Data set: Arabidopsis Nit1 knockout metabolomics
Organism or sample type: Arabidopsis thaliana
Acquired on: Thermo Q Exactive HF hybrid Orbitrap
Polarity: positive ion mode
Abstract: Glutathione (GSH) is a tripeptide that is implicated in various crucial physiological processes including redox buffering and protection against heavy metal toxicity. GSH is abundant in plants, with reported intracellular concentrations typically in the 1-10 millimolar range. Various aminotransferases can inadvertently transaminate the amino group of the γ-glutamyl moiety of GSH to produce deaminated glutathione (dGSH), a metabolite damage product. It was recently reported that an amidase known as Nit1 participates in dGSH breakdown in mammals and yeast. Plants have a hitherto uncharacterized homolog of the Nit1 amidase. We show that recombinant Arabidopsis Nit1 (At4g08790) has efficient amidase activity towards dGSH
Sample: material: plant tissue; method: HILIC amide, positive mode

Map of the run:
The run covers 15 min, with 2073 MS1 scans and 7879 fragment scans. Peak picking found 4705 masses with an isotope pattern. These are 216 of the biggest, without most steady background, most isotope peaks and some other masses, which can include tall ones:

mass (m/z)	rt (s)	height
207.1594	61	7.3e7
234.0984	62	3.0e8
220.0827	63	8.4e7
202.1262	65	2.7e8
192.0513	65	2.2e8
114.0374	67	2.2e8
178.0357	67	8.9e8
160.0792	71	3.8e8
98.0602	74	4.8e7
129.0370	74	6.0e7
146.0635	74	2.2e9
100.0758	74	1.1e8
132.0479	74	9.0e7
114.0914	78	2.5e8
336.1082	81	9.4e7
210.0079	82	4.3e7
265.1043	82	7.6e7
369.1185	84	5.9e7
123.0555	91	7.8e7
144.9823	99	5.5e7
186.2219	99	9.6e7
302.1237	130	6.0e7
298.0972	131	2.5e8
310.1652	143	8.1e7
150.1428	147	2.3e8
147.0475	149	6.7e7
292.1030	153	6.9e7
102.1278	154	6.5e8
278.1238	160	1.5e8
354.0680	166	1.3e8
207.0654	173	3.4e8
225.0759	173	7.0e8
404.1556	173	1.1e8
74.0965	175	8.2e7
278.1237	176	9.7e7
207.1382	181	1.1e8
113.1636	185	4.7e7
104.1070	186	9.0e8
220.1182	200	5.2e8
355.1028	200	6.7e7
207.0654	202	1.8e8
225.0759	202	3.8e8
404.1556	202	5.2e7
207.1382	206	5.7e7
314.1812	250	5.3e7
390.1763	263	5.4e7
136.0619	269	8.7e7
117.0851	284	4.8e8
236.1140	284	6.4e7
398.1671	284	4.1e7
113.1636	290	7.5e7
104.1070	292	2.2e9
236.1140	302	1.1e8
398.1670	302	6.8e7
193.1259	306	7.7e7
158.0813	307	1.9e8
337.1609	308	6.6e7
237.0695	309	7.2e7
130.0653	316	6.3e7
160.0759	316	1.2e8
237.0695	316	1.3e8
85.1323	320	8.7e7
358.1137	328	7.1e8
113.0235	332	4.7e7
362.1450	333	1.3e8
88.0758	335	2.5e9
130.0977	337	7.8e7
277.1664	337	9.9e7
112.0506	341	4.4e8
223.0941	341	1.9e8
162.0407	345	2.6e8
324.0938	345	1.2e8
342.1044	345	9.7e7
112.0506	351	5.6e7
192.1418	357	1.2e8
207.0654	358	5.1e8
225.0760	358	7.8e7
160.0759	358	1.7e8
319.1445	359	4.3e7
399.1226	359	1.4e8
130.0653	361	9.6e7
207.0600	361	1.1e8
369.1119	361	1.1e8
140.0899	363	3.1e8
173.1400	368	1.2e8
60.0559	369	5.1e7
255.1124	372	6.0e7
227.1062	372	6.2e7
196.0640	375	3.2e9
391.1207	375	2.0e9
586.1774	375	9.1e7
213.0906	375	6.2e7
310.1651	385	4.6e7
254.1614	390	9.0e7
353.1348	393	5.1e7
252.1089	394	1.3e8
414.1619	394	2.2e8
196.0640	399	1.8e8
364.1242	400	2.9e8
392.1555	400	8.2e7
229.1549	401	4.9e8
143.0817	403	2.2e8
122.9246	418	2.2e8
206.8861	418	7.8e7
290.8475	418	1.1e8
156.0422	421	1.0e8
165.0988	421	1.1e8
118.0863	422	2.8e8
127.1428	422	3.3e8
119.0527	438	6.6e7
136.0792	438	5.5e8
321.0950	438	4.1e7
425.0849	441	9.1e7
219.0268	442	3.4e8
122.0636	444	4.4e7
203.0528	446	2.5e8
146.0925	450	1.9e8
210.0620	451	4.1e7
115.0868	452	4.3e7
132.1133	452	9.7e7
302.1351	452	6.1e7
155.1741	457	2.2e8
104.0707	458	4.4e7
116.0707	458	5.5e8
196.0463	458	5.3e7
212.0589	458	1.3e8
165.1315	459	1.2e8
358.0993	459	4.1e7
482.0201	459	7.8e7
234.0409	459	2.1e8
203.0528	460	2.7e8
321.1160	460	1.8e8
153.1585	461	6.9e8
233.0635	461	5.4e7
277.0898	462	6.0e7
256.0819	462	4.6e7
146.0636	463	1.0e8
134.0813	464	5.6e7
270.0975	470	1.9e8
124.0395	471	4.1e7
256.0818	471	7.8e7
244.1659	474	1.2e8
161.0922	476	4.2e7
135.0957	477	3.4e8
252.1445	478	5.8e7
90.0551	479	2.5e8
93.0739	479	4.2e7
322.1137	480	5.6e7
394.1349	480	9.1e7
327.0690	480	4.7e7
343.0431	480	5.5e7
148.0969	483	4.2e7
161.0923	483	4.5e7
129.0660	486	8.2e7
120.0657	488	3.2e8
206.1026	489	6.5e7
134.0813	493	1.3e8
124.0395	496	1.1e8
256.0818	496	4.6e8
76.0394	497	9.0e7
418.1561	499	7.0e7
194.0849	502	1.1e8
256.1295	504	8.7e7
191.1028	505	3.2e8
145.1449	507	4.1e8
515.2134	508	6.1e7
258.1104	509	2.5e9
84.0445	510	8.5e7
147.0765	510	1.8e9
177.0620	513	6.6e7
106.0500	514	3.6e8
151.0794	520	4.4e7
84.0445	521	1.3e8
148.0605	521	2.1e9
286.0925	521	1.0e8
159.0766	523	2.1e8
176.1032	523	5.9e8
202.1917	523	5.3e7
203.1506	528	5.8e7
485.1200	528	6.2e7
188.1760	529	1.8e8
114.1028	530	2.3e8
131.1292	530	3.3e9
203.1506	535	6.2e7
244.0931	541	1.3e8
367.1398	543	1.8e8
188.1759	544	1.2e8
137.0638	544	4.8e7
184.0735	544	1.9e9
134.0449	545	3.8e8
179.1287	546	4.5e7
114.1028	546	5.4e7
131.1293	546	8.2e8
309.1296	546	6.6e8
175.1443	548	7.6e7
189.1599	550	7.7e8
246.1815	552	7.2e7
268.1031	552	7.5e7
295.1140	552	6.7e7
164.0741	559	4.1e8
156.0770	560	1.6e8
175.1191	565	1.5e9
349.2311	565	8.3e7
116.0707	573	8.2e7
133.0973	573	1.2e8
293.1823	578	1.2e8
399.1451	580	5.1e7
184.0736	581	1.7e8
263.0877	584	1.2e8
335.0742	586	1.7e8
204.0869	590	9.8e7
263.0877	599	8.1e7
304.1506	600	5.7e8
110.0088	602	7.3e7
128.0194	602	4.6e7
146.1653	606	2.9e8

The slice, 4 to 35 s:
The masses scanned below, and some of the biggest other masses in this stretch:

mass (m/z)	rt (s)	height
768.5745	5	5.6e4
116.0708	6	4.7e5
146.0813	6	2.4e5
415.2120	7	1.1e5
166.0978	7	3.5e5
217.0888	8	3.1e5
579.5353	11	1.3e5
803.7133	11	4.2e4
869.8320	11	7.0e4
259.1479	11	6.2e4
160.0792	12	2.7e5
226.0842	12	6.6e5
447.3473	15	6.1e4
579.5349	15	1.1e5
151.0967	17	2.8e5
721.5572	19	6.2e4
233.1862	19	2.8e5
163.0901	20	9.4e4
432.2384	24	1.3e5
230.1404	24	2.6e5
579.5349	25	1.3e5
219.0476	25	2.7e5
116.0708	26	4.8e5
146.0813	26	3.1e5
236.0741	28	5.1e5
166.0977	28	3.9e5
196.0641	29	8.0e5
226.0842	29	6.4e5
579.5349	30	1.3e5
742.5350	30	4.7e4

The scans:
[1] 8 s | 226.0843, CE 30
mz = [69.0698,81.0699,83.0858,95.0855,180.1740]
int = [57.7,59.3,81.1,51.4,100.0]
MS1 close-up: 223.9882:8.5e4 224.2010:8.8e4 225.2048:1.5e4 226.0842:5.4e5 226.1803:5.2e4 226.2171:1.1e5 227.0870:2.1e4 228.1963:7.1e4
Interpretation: Likely formula C9H17NO3 ([M+K]+, ion C9H17KNO3+). Likely class: Fatty Acyls. Another ion of the same compound would help confirm this.
Peak formulas, by exact mass:
  m/z 69.0698 C5H9+
  m/z 81.0699 C6H9+
  m/z 83.0858 C6H11+
  m/z 95.0855 C7H11+

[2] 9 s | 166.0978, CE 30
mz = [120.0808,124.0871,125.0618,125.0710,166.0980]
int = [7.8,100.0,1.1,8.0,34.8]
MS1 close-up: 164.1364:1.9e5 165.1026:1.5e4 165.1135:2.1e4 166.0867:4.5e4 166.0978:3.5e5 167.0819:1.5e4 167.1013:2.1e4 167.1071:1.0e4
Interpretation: Likely formula C8H11N3O ([M+H]+, ion C8H12N3O+).
Peak formulas, by exact mass:
  m/z 124.0871 C6H10N3+
  m/z 125.0710 C6H9N2O+
  m/z 166.0980 precursor

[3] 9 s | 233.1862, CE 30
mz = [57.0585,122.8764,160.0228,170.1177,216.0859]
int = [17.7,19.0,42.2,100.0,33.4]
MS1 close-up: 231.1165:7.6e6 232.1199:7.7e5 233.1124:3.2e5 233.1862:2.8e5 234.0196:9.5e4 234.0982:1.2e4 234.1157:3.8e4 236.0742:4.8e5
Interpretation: Best ion formula, uncertain: C11H25N2O3+. The spectrum may be mixed.

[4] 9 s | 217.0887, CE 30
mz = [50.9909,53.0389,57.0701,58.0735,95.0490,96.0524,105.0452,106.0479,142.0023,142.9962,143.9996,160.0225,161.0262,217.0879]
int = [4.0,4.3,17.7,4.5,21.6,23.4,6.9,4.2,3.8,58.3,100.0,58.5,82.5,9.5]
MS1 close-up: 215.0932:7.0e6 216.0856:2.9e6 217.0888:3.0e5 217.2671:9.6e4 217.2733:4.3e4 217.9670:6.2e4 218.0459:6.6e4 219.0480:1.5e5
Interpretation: Reads as magnesium adduct ion (MgC4H16N3O4Na+).

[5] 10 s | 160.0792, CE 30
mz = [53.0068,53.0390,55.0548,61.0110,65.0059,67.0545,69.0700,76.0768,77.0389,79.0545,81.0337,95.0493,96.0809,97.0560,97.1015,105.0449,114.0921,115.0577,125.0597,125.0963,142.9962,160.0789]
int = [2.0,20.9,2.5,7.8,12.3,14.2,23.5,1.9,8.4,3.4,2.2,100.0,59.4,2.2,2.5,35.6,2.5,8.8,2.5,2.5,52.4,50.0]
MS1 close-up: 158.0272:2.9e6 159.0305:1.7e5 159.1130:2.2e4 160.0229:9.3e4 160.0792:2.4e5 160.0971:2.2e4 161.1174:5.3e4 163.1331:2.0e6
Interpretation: Tentatively 6-methylsulfinylhexanenitrile, C[S+]([O-])CCCCCC#N or a related isomer (C7H13NOS, [M+H]+).
Peak formulas, by exact mass:
  m/z 53.0390 C4H5+
  m/z 61.0110 C2H5S+
  m/z 65.0059 CH5OS+
  m/z 67.0545 C5H7+
  m/z 69.0700 C5H9+
  m/z 77.0389 C6H5+
  m/z 95.0493 C6H7O+
  m/z 96.0809 C6H10N+
  m/z 115.0577 C6H11S+
  m/z 160.0789 precursor
Ranked candidates for C7H13NOS [M+H]+:
  6-methylsulfinylhexanenitrile, C[S+]([O-])CCCCCC#N, p=0.37
  6-(methylthio)hexanenitrile oxide, CSCCCCCC#[N+][O-], p=0.07
  none of these, p=0.56

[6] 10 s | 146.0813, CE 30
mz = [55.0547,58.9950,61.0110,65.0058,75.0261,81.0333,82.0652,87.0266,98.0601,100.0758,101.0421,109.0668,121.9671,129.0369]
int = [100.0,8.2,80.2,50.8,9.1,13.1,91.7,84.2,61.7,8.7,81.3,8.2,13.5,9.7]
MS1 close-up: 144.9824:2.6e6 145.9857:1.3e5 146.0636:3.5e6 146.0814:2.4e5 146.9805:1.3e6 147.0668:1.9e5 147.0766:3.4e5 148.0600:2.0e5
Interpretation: Tentatively N-Isobutyrylglycine, CC(C)C(=O)NCC(=O)O or a related isomer (C6H11NO3, [M+H]+). The spectrum may be mixed.

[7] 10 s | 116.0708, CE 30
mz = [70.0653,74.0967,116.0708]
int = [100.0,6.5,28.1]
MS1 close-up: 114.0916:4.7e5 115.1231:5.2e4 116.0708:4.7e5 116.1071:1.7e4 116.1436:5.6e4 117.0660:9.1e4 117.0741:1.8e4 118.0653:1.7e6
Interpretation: [M+H]+ of C5H9NO2; probably Proline, O=C(O)C1CCCN1 or a near isomer. Likely class: Carboxylic acids and derivatives.
Peak formulas, by exact mass:
  m/z 70.0653 C4H8N+
  m/z 116.0708 precursor
Ranked candidates for C5H9NO2 [M+H]+:
  Proline, O=C(O)C1CCCN1, p=0.43
  2-(prop-1-enylamino)acetic acid, CC=CNCC(=O)O, p=0.03
  none of these, p=0.54

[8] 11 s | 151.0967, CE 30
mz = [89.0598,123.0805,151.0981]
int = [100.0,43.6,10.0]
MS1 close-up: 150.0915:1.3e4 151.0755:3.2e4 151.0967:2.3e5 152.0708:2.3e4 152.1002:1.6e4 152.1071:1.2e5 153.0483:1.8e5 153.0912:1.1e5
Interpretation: Likely formula C6H14O4 ([M+H]+, ion C6H15O4+).
Peak formulas, by exact mass:
  m/z 89.0598 C4H9O2+
  m/z 151.0981 precursor
Ranked candidates for C6H14O4 [M+H]+:
  Triethylene glycol, OCCOCCOCCO, p=0.16
  none of these, p=0.84

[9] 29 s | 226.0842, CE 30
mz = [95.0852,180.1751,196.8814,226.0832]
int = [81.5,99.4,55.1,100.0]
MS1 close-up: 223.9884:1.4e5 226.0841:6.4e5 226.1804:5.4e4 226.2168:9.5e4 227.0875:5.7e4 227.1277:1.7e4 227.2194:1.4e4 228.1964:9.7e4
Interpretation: Composition C9H17KNO3+; not identified further. Another ion of the same compound would help confirm this.

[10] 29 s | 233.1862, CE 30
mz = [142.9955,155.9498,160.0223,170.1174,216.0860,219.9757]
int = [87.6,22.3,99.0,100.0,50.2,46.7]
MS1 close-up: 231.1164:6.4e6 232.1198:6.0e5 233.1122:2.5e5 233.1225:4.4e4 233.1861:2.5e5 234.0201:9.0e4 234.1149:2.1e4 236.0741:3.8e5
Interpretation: Best ion formula, uncertain: C11H25N2O3+. Much of the strong signal is not assigned to this ion. The spectrum may be mixed.

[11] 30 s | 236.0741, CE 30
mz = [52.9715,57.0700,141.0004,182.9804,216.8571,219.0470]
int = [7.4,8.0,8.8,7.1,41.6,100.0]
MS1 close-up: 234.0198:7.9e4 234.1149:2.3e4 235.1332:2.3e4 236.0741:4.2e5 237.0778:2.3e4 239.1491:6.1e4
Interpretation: Likely Diphenylsulfone, O=S(=O)(c1ccccc1)c1ccccc1 (C12H10O2S, [M+NH4]+).
Peak formulas, by exact mass:
  m/z 57.0700 C4H9+
  m/z 141.0004 C6H5O2S+ (piece *S(=O)(=O)c1ccccc1)
  m/z 219.0470 C12H11O2S+
Ranked candidates for C12H10O2S [M+NH4]+:
  Diphenylsulfone, O=S(=O)(c1ccccc1)c1ccccc1, p=0.74
  none of these, p=0.26

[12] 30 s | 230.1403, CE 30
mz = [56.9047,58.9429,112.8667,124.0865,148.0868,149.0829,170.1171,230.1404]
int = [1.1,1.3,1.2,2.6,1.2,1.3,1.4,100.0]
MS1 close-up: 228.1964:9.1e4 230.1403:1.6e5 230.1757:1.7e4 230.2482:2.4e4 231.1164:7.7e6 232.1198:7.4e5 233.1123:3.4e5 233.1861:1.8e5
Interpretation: Composition C12H16N5+; not identified further. Likely class: Diazines. A better scan would help confirm this.
Peak formulas, by exact mass:
  m/z 124.0865 C6H10N3+
  m/z 148.0868 C8H10N3+
  m/z 149.0829 C7H9N4+
  m/z 230.1404 precursor

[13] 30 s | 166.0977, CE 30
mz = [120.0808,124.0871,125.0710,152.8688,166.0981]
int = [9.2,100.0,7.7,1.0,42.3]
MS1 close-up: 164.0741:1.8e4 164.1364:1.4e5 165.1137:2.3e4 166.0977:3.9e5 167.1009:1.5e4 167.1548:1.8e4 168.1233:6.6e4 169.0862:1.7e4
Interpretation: Likely formula C8H11N3O ([M+H]+, ion C8H12N3O+).
Peak formulas, by exact mass:
  m/z 124.0871 C6H10N3+
  m/z 125.0710 C6H9N2O+
  m/z 166.0981 precursor

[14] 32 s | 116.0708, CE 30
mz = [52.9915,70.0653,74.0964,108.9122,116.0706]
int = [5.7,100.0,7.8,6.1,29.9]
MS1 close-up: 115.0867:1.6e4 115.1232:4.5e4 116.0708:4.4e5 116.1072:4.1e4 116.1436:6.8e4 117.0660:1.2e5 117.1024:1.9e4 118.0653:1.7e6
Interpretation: Likely formula C5H9NO2 ([M+H]+, ion C5H10NO2+). Likely class: Carboxylic acids and derivatives.
Peak formulas, by exact mass:
  m/z 70.0653 C4H8N+
  m/z 116.0706 precursor
Ranked candidates for C5H9NO2 [M+H]+:
  Proline, O=C(O)C1CCCN1, p=0.36
  none of these, p=0.64

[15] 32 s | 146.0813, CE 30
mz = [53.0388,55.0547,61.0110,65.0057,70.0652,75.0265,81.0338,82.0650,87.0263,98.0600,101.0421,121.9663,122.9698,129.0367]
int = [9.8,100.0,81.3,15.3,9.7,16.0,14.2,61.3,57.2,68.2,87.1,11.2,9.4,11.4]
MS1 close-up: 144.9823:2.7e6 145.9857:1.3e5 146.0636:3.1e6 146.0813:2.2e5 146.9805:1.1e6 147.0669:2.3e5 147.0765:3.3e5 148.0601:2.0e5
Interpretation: Tentatively N-Isobutyrylglycine, CC(C)C(=O)NCC(=O)O or a related isomer (C6H11NO3, [M+H]+). The spectrum may be mixed.

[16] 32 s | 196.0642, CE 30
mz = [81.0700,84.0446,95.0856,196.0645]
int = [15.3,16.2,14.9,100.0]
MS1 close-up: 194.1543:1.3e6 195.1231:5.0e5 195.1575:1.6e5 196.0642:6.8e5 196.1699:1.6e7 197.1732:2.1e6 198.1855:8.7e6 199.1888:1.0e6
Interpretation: Likely MES, O=S(=O)(O)CCN1CCOCC1 (C6H13NO4S, [M+H]+). A better scan would help confirm this. The spectrum may be mixed.
Peak formulas, by exact mass:
  m/z 81.0700 C6H9+
  m/z 84.0446 C4H6NO+
  m/z 196.0645 precursor
Ranked candidates for C6H13NO4S [M+H]+:
  MES, O=S(=O)(O)CCN1CCOCC1, p=0.88
  none of these, p=0.12

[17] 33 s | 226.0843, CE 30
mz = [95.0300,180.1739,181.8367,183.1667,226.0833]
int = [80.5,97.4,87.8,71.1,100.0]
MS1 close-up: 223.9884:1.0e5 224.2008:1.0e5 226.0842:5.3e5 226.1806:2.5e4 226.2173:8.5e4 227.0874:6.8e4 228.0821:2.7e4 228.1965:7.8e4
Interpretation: Composition C9H17KNO3+; not identified further. Another ion of the same compound would help confirm this.

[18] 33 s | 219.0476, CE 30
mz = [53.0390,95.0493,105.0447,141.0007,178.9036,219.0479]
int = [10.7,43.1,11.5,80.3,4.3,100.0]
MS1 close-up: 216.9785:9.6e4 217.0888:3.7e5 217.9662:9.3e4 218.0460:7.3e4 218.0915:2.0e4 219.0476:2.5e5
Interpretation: Likely Diphenylsulfone, O=S(=O)(c1ccccc1)c1ccccc1 (C12H10O2S, [M+H]+). Likely class: Benzene and substituted derivatives.
Peak formulas, by exact mass:
  m/z 53.0390 C4H5+
  m/z 95.0493 C6H7O+
  m/z 141.0007 C6H5O2S+ (piece *S(=O)(=O)c1ccccc1)
  m/z 219.0479 precursor
Ranked candidates for C12H10O2S [M+H]+:
  Diphenylsulfone, O=S(=O)(c1ccccc1)c1ccccc1, p=0.90
  none of these, p=0.10

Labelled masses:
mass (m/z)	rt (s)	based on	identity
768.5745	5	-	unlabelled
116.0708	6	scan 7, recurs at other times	likely Proline or an isomer, C5H9NO2 [M+H]+ (perhaps background, or a peak's tail)
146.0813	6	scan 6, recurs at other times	tentatively N-Isobutyrylglycine or an isomer, C6H11NO3 [M+H]+ (the spectrum may be mixed) (perhaps background, or a peak's tail)
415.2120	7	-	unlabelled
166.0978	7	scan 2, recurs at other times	probably C8H11N3O [M+H]+ (perhaps background, or a peak's tail)
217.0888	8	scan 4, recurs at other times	probably a magnesium adduct ion (perhaps background, or a peak's tail)
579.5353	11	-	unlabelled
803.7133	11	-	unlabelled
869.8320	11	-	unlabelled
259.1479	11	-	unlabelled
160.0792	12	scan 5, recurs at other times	tentatively 6-methylsulfinylhexanenitrile or an isomer, C7H13NOS [M+H]+ (perhaps background, or a peak's tail)
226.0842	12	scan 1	probably C9H17NO3 [M+K]+
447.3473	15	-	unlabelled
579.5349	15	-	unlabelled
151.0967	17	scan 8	probably C6H14O4 [M+H]+
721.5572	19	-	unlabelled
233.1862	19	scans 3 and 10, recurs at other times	tentatively C11H25N2O3+ (the spectrum may be mixed) (perhaps background, or a peak's tail)
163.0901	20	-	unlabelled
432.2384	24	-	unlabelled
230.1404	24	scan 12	probably C12H16N5+
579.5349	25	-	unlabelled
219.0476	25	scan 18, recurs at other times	likely Diphenylsulfone, C12H10O2S [M+H]+, usually a lab contaminant (perhaps background, or a peak's tail)
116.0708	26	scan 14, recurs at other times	probably C5H9NO2 [M+H]+ (perhaps background, or a peak's tail)
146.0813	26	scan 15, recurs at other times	tentatively N-Isobutyrylglycine or an isomer, C6H11NO3 [M+H]+ (the spectrum may be mixed) (perhaps background, or a peak's tail)
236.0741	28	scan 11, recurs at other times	likely Diphenylsulfone, C12H10O2S [M+NH4]+, usually a lab contaminant (perhaps background, or a peak's tail)
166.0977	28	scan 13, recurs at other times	probably C8H11N3O [M+H]+ (perhaps background, or a peak's tail)
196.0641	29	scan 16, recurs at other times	likely MES, C6H13NO4S [M+H]+ (the spectrum may be mixed), usually a lab contaminant (perhaps background, or a peak's tail)
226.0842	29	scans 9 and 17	probably C9H17KNO3+
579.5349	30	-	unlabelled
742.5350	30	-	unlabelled